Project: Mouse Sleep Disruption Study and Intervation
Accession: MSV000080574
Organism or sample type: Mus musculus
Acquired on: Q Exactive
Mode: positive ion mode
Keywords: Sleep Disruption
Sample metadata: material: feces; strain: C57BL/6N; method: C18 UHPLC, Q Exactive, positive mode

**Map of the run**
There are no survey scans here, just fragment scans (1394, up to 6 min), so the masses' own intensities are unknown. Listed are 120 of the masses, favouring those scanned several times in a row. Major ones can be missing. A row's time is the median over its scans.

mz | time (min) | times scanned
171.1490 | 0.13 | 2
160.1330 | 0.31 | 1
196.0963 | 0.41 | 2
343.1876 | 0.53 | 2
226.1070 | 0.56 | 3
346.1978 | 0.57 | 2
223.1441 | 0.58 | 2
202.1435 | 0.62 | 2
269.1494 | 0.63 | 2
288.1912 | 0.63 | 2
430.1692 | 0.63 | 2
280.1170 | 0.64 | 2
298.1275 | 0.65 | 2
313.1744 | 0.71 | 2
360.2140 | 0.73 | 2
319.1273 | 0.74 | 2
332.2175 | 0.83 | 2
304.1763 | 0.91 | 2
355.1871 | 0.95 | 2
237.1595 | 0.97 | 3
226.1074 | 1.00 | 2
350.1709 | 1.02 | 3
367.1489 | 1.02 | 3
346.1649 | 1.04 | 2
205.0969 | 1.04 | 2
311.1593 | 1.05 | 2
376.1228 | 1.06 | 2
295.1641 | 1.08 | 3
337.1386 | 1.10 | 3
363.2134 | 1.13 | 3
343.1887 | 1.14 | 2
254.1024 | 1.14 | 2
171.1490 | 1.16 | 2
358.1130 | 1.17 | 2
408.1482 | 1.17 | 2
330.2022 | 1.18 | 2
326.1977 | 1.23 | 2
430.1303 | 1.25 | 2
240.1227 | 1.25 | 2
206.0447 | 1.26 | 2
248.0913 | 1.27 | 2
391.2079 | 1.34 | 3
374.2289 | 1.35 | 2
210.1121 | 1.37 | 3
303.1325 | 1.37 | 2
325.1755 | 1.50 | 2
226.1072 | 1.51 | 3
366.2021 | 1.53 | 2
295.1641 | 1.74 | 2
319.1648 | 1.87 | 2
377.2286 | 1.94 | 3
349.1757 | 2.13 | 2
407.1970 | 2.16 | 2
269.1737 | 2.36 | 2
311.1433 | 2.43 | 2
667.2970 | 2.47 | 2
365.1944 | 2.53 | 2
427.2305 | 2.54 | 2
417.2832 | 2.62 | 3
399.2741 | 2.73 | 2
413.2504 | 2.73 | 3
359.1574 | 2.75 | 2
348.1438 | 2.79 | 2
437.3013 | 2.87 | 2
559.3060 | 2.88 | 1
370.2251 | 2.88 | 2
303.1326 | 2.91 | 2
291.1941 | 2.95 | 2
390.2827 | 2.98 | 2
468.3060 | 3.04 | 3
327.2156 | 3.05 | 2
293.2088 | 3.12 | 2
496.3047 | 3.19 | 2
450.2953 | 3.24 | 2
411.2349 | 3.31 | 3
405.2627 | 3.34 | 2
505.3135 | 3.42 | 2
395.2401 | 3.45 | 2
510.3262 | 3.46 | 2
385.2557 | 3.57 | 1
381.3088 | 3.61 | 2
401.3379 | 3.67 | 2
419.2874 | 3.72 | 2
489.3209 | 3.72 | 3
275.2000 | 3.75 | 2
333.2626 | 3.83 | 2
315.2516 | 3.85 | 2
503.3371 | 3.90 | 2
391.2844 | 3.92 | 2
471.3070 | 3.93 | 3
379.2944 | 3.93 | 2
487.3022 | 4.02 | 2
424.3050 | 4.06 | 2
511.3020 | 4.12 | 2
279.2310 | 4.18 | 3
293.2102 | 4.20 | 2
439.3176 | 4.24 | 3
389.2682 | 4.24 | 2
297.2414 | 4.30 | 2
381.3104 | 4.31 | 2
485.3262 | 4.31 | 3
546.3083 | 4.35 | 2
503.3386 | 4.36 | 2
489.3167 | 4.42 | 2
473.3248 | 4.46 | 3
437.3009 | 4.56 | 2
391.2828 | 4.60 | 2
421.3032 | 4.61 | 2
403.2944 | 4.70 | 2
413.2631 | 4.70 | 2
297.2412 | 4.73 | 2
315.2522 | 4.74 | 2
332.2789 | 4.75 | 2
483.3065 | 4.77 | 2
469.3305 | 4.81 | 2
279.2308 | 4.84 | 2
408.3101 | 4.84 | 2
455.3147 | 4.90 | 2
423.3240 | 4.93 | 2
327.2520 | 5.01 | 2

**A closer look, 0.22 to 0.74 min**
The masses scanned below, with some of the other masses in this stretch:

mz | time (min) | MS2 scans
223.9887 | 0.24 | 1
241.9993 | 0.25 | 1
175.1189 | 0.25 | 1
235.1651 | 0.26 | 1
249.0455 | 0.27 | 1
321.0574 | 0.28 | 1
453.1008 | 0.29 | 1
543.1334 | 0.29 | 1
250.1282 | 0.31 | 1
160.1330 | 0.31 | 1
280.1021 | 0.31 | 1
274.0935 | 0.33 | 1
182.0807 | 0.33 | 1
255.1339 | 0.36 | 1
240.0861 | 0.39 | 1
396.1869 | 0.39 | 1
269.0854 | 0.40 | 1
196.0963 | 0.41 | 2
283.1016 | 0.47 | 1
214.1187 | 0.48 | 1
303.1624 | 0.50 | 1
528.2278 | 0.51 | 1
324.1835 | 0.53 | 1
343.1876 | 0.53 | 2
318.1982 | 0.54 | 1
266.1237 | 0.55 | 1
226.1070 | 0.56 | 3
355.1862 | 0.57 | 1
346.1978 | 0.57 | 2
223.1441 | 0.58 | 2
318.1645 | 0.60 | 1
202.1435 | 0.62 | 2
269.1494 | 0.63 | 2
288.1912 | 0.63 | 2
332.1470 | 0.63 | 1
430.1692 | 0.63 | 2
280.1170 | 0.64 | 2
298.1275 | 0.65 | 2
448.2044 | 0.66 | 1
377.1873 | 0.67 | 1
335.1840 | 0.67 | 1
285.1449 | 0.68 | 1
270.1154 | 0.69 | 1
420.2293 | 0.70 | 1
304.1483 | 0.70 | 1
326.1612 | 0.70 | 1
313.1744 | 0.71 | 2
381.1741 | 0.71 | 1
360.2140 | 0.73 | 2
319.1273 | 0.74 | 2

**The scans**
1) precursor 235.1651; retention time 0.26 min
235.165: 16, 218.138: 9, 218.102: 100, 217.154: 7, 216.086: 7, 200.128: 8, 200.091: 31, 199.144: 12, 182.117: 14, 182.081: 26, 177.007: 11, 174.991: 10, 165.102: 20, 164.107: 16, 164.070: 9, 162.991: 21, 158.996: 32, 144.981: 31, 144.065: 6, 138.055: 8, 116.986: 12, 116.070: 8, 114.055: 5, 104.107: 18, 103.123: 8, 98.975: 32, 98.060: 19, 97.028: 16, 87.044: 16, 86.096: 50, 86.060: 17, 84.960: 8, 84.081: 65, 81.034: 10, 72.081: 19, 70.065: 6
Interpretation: Likely formula C10H22N2O4 ([M+H]+, ion C10H23N2O4+).

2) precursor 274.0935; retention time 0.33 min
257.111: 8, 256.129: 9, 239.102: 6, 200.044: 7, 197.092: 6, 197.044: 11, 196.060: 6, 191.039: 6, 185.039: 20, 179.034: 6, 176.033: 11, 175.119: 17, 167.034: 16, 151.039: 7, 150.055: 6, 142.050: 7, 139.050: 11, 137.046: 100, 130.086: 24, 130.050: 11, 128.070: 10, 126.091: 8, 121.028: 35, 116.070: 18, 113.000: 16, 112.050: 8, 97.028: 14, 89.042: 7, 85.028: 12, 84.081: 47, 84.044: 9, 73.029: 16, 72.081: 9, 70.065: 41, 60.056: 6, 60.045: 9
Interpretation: Tentative composition C11H16NO7+.
Peak assignments:
- m/z 60.045 C2H6NO+
- m/z 70.065 C4H8N+
- m/z 72.081 C4H10N+
- m/z 73.029 C3H5O2+
- m/z 84.044 C4H6NO+
- m/z 84.081 C5H10N+
- m/z 85.028 C4H5O2+
- m/z 97.028 C5H5O2+
- m/z 116.070 C5H10NO2+
- m/z 121.028 C7H5O2+
- m/z 126.091 C7H12NO+
- m/z 128.070 C6H10NO2+
- m/z 130.050 C5H8NO3+
- m/z 142.050 C6H8NO3+
- m/z 150.055 C8H8NO2+
- m/z 151.039 C8H7O3+
- m/z 167.034 C8H7O4+
- m/z 176.033 C9H6NO3+
- m/z 179.034 C9H7O4+
- m/z 196.060 C9H10NO4+ (loss of C2H6O3)
- m/z 197.044 C9H9O5+ (loss of C2H7NO2)

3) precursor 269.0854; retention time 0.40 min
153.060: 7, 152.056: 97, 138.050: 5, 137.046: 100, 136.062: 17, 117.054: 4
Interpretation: Likely Inosine, O=c1nc[nH]c2c1ncn2C1OC(CO)C(O)C1O (C10H12N4O5, [M+H]+).

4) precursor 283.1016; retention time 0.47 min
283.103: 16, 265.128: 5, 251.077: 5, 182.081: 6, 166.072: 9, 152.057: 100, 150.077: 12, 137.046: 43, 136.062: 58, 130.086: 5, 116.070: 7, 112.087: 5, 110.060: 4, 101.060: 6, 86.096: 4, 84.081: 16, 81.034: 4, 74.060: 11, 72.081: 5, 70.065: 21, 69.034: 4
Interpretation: Small ions: 116.070 C5H10NO2+, 74.060 C3H8NO+, 72.081 C4H10N+, 70.065 C4H8N+. Often a marker: 70.065 (proline immonium); isomers are possible. No confident formula. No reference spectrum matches.

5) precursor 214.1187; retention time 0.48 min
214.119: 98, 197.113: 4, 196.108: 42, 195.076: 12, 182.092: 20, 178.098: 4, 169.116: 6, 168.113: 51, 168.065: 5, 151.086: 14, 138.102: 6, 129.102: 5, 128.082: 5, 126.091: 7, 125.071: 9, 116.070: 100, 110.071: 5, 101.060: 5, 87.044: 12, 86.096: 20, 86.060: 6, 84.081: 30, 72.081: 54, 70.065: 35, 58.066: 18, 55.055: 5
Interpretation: Likely formula C9H15N3O3 ([M+H]+, ion C9H16N3O3+).
Possible structures for C9H15N3O3 [M+H]+ (probability):
- CC(C)C(NC(=O)C=CC(=N)N)C(=O)O (in silico): 0.08
- CC(CO)NC(Cc1cnc[nH]1)C(=O)O: 0.03
- not listed: 0.89
Peak assignments:
- m/z 55.055 C4H7+
- m/z 58.066 C3H8N+
- m/z 70.065 C4H8N+
- m/z 72.081 C4H10N+
- m/z 84.081 C5H10N+
- m/z 86.060 C4H8NO+
- m/z 86.096 C5H12N+
- m/z 87.044 C4H7O2+
- m/z 101.060 C5H9O2+
- m/z 110.071 C5H8N3+
- m/z 116.070 C5H10NO2+ (loss of C4H6N2O)
- m/z 125.071 C6H9N2O+ (loss of C3H7NO2)
- m/z 126.091 C7H12NO+ (loss of C2H4N2O2)
- m/z 128.082 C5H10N3O+ (loss of C4H6O2)
- m/z 129.102 C6H13N2O+ (loss of C3H3NO2)
- m/z 138.102 C7H12N3+ (loss of C2H4O3)
- m/z 151.086 C8H11N2O+ (loss of CH5NO2)
- m/z 168.065 C8H10NO3+ (loss of CH6N2)
- m/z 168.113 C8H14N3O+ (loss of CH2O2)
- m/z 178.098 C9H12N3O+ (loss of 2 H2O)
- m/z 182.092 C8H12N3O2+ (loss of CH4O)
- m/z 196.108 C9H14N3O2+ (loss of H2O)
- m/z 214.119 precursor

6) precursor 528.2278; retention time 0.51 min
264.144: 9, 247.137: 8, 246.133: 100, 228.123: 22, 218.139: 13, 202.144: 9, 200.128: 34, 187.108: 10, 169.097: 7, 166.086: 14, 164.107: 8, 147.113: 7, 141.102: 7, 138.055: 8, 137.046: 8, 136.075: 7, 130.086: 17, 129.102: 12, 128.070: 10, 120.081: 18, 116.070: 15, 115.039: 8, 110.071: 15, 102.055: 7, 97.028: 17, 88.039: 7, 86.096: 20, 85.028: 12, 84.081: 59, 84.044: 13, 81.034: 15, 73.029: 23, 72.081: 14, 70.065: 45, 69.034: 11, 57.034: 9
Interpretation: Tentative composition C21H38NO14+.
Peak assignments:
- m/z 57.034 C3H5O+
- m/z 69.034 C4H5O+
- m/z 70.065 C4H8N+
- m/z 72.081 C4H10N+
- m/z 73.029 C3H5O2+
- m/z 81.034 C5H5O+
- m/z 84.044 C4H6NO+
- m/z 84.081 C5H10N+
- m/z 85.028 C4H5O2+
- m/z 86.096 C5H12N+
- m/z 88.039 C3H6NO2+
- m/z 97.028 C5H5O2+
- m/z 102.055 C4H8NO2+
- m/z 115.039 C5H7O3+
- m/z 116.070 C5H10NO2+
- m/z 120.081 C8H10N+
- m/z 128.070 C6H10NO2+
- m/z 136.075 C8H10NO+
- m/z 138.055 C7H8NO2+
- m/z 164.107 C10H14NO+
- m/z 166.086 C9H12NO2+
- m/z 200.128 C10H18NO3+
- m/z 202.144 C10H20NO3+
- m/z 218.139 C10H20NO4+
- m/z 228.123 C11H18NO4+
- m/z 246.133 C11H20NO5+
- m/z 264.144 C11H22NO6+

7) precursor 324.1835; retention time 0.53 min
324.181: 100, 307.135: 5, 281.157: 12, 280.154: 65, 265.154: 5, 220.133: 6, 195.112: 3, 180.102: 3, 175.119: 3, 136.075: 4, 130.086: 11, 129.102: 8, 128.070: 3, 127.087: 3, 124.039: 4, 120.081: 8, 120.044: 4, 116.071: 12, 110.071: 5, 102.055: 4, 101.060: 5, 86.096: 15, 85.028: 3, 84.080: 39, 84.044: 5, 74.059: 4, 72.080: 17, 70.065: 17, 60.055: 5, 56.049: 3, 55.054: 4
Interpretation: Small ions: 120.081 C8H10N+, 116.071 C5H10NO2+, 102.055 C4H8NO2+, 86.096 C5H12N+, 84.080 C5H10N+, 84.044 C4H6NO+, 74.059 C3H8NO+, 72.080 C4H10N+, 70.065 C4H8N+, 55.054 C4H7+. Often a marker: 86.096 (leucine or isoleucine immonium), 84.080 (lysine or pipecolate immonium), 70.065 (proline immonium); isomers are possible. No confident formula. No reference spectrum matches.

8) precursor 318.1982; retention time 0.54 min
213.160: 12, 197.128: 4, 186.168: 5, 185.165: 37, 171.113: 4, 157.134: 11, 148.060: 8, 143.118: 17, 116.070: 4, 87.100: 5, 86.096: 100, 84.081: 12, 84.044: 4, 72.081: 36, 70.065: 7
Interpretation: Small ions: 86.096 C5H12N+, 84.081 C5H10N+, 72.081 C4H10N+, 70.065 C4H8N+. Often a marker: 86.096 (leucine or isoleucine immonium); isomers are possible. No confident formula. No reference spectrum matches.

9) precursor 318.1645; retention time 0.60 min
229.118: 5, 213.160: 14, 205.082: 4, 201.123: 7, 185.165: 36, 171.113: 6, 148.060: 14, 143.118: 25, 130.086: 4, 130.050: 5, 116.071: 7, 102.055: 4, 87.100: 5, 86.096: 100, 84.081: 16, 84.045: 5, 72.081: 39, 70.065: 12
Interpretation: Tentatively Leu-Gly-Glu, CC(C)CC(N)C(=O)NCC(=O)NC(CCC(=O)O)C(=O)O or a related isomer (C13H23N3O6, [M+H]+). Class: Polypeptides.
Peak assignments:
- m/z 70.065 C4H8N+
- m/z 72.081 C4H10N+
- m/z 84.045 C4H6NO+
- m/z 84.081 C5H10N+
- m/z 86.096 C5H12N+
- m/z 102.055 C4H8NO2+
- m/z 116.071 C5H10NO2+
- m/z 130.050 C5H8NO3+
- m/z 143.118 C7H15N2O+
- m/z 148.060 C5H10NO4+
- m/z 171.113 C8H15N2O2+
- m/z 185.165 C10H21N2O+
- m/z 201.123 C9H17N2O3+
- m/z 205.082 C7H13N2O5+
- m/z 213.160 C11H21N2O2+
- m/z 229.118 C10H17N2O4+ (loss of C3H7NO2)

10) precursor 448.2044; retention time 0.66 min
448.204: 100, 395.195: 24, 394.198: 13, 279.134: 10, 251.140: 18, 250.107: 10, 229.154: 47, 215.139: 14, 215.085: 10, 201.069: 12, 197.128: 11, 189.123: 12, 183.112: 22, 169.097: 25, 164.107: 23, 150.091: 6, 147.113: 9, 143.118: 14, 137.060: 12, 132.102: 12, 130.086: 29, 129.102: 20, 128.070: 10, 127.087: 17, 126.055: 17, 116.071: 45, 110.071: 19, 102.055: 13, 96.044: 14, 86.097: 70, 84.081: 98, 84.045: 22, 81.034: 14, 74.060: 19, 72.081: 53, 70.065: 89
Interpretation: Small ions: 164.107 C10H14NO+, 150.091 C9H12NO+, 116.071 C5H10NO2+, 102.055 C4H8NO2+, 86.097 C5H12N+, 84.081 C5H10N+, 84.045 C4H6NO+, 74.060 C3H8NO+, 72.081 C4H10N+, 70.065 C4H8N+. Often a marker: 86.097 (leucine or isoleucine immonium), 84.081 (lysine or pipecolate immonium), 84.045 (glutamate or glutamine fragment); isomers are possible. No confident formula. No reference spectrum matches.

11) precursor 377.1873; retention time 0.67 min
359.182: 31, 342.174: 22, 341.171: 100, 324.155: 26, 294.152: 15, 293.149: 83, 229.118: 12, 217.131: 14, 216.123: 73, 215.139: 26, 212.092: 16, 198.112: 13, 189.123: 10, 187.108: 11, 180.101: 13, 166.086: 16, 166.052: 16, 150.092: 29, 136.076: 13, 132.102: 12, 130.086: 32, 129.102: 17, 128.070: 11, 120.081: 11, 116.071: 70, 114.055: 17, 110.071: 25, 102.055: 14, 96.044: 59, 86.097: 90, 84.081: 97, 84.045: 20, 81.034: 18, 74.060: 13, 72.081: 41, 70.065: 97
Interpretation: Small ions: 150.092 C9H12NO+, 136.076 C8H10NO+, 120.081 C8H10N+, 116.071 C5H10NO2+, 114.055 C5H8NO2+, 102.055 C4H8NO2+, 86.097 C5H12N+, 84.081 C5H10N+, 84.045 C4H6NO+, 81.034 C5H5O+, 74.060 C3H8NO+, 72.081 C4H10N+, 70.065 C4H8N+. Often a marker: 86.097 (leucine or isoleucine immonium), 84.081 (lysine or pipecolate immonium), 84.045 (glutamate or glutamine fragment); isomers are possible. No confident formula. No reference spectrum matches.

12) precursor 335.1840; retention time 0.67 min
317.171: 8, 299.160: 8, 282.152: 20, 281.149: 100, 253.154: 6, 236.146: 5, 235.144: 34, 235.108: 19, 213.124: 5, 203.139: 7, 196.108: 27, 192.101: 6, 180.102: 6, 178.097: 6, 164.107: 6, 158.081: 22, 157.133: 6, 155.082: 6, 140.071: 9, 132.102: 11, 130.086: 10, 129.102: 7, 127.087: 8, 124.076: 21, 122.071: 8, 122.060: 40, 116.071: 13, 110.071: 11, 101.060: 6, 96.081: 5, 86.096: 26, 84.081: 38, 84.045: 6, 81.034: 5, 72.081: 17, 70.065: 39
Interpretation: Small ions: 127.087 C6H11N2O+, 122.071 C6H8N3+, 116.071 C5H10NO2+, 86.096 C5H12N+, 84.081 C5H10N+, 84.045 C4H6NO+, 72.081 C4H10N+, 70.065 C4H8N+. Often a marker: 86.096 (leucine or isoleucine immonium), 84.081 (lysine or pipecolate immonium), 70.065 (proline immonium); isomers are possible. Candidate ion formulas, none certain: C15H23N6O3+ 0.19. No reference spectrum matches.

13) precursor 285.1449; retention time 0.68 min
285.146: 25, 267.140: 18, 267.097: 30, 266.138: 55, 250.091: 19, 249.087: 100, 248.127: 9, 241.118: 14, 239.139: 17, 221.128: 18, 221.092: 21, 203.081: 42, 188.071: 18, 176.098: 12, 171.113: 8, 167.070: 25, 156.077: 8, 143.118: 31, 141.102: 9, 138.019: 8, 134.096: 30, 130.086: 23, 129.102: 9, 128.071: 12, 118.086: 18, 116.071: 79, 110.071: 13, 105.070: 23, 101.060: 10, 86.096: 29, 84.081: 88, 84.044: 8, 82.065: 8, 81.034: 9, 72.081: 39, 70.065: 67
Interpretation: Likely formula C13H20N2O5 ([M+H]+, ion C13H21N2O5+). This scan alone may not settle the call.
Peak assignments:
- m/z 70.065 C4H8N+
- m/z 72.081 C4H10N+
- m/z 81.034 C5H5O+
- m/z 82.065 C5H8N+
- m/z 84.044 C4H6NO+
- m/z 84.081 C5H10N+
- m/z 86.096 C5H12N+
- m/z 101.060 C5H9O2+
- m/z 105.070 C8H9+
- m/z 116.071 C5H10NO2+
- m/z 118.086 C5H12NO2+
- m/z 128.071 C6H10NO2+
- m/z 129.102 C6H13N2O+
- m/z 134.096 C9H12N+
- m/z 138.019 C6H4NO3+
- m/z 141.102 C7H13N2O+
- m/z 143.118 C7H15N2O+
- m/z 167.070 C9H11O3+
- m/z 171.113 C8H15N2O2+
- m/z 188.071 C11H10NO2+
- m/z 203.081 C11H11N2O2+
- m/z 221.092 C11H13N2O3+
- m/z 221.128 C12H17N2O2+ (loss of CH2O2 + H2O)
- m/z 239.139 C12H19N2O3+ (loss of CH2O2)
- m/z 241.118 C11H17N2O4+ (loss of C2H4O)
- m/z 285.146 precursor

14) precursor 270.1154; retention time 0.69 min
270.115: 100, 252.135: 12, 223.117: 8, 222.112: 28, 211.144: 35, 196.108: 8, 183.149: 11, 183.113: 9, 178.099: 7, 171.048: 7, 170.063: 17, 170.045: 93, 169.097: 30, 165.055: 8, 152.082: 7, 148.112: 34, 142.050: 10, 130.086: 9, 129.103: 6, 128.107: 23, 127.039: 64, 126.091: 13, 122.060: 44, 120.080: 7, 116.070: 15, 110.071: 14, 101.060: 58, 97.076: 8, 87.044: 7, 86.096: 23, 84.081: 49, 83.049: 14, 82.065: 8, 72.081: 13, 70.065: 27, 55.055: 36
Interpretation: Precursor loses CH4S to 222.112. Small ions: 148.112 C10H14N+, 142.050 C6H8NO3+, 120.080 C8H10N+, 116.070 C5H10NO2+, 87.044 C4H7O2+, 86.096 C5H12N+, 84.081 C5H10N+, 82.065 C5H8N+, 72.081 C4H10N+, 70.065 C4H8N+, 55.055 C4H7+. Often a marker: 86.096 (leucine or isoleucine immonium), 84.081 (lysine or pipecolate immonium), 70.065 (proline immonium); isomers are possible. No confident formula. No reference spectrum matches.

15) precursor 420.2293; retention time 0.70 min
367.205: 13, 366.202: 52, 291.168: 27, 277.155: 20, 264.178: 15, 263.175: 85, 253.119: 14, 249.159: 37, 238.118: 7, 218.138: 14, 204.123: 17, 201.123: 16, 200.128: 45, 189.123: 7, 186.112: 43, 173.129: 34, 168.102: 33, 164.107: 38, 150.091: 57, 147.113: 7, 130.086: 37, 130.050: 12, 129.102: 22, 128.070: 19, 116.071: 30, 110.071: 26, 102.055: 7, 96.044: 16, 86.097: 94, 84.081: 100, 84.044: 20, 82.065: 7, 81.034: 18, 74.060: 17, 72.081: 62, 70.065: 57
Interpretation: Small ions: 147.113 C6H15N2O2+, 130.050 C5H8NO3+, 116.071 C5H10NO2+, 102.055 C4H8NO2+, 86.097 C5H12N+, 84.081 C5H10N+, 84.044 C4H6NO+, 82.065 C5H8N+, 81.034 C5H5O+, 74.060 C3H8NO+, 72.081 C4H10N+, 70.065 C4H8N+. Often a marker: 86.097 (leucine or isoleucine immonium), 84.081 (lysine or pipecolate immonium), 84.044 (glutamate or glutamine fragment); isomers are possible. No confident formula. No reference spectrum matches.

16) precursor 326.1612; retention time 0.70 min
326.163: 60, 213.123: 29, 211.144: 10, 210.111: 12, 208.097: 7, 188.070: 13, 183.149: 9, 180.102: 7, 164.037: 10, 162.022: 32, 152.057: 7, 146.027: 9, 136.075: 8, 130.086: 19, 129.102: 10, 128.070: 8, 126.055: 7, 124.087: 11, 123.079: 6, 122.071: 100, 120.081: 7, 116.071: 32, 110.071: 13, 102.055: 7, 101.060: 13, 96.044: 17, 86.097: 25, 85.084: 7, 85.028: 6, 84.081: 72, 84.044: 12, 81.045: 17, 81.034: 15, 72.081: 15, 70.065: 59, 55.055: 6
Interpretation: Small ions: 120.081 C8H10N+, 116.071 C5H10NO2+, 102.055 C4H8NO2+, 101.060 C5H9O2+, 86.097 C5H12N+, 85.028 C4H5O2+, 84.081 C5H10N+, 84.044 C4H6NO+, 81.045 C4H5N2+, 81.034 C5H5O+, 72.081 C4H10N+, 70.065 C4H8N+, 55.055 C4H7+. Often a marker: 86.097 (leucine or isoleucine immonium), 84.081 (lysine or pipecolate immonium), 70.065 (proline immonium); isomers are possible. Candidate ion formulas, none certain: C17H20N5O2+ 0.11. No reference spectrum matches.

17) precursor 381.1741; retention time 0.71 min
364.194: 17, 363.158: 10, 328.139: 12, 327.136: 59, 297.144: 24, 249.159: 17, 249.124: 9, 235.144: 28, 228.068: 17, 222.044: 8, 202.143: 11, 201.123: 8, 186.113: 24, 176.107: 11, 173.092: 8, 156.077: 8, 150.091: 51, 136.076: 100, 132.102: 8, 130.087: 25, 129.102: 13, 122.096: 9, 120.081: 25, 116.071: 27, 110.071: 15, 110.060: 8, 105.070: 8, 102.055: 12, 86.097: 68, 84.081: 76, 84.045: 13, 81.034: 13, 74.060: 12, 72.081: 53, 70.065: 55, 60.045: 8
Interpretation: Small ions: 122.096 C8H12N+, 120.081 C8H10N+, 116.071 C5H10NO2+, 110.071 C5H8N3+, 105.070 C8H9+, 102.055 C4H8NO2+, 86.097 C5H12N+, 84.081 C5H10N+, 84.045 C4H6NO+, 74.060 C3H8NO+, 72.081 C4H10N+, 70.065 C4H8N+, 60.045 C2H6NO+. Often a marker: 120.081 (phenylalanine immonium), 110.071 (histidine immonium), 86.097 (leucine or isoleucine immonium); isomers are possible. No confident formula. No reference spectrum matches.

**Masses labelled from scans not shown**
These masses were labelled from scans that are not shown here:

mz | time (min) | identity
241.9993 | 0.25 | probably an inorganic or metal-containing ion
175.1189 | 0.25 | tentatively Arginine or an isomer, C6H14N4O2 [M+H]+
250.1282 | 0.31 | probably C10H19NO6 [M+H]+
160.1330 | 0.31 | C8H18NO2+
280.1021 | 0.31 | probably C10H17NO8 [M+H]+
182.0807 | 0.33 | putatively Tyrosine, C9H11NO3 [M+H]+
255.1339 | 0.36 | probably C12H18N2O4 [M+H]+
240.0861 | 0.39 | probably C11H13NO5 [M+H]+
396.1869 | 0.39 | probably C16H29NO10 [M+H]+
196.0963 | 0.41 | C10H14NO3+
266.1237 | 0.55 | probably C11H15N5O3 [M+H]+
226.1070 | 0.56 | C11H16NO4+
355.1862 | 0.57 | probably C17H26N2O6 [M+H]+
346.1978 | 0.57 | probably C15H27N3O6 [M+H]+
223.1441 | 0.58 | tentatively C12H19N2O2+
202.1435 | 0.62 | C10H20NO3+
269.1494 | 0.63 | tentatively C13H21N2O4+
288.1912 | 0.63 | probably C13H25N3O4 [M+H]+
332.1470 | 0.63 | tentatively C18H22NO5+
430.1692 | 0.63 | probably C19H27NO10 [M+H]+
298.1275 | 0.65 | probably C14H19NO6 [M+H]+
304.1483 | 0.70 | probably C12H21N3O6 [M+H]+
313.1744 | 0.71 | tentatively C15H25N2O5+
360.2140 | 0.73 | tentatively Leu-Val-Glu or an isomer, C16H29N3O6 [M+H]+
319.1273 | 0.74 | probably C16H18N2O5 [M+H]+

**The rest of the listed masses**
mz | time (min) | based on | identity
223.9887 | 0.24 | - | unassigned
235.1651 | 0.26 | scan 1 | probably C10H22N2O4 [M+H]+
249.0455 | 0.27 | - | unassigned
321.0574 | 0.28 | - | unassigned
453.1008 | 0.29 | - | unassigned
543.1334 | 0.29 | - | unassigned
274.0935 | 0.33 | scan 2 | tentatively C11H16NO7+
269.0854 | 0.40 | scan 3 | likely Inosine, C10H12N4O5 [M+H]+
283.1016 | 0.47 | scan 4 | unassigned
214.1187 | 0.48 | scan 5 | probably C9H15N3O3 [M+H]+
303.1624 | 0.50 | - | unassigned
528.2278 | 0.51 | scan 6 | tentatively C21H38NO14+
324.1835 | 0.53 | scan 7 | unassigned
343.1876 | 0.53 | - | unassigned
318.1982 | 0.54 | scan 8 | unassigned
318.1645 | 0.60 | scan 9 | tentatively Leu-Gly-Glu or an isomer, C13H23N3O6 [M+H]+
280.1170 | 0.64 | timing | probably [M+H-H2O]+ of the molecule that gives 298.1275 (C14H19NO6)
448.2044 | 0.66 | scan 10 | unassigned
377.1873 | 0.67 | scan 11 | unassigned
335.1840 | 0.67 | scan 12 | unassigned
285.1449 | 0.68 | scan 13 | probably C13H20N2O5 [M+H]+
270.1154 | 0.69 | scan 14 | unassigned
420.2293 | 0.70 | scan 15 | unassigned
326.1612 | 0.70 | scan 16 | unassigned
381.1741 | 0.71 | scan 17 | unassigned

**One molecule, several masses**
- At 0.65 min, 2 masses probably come from one molecule, C14H19NO6: 298.1275 [M+H]+ and 280.1170 [M+H-H2O]+.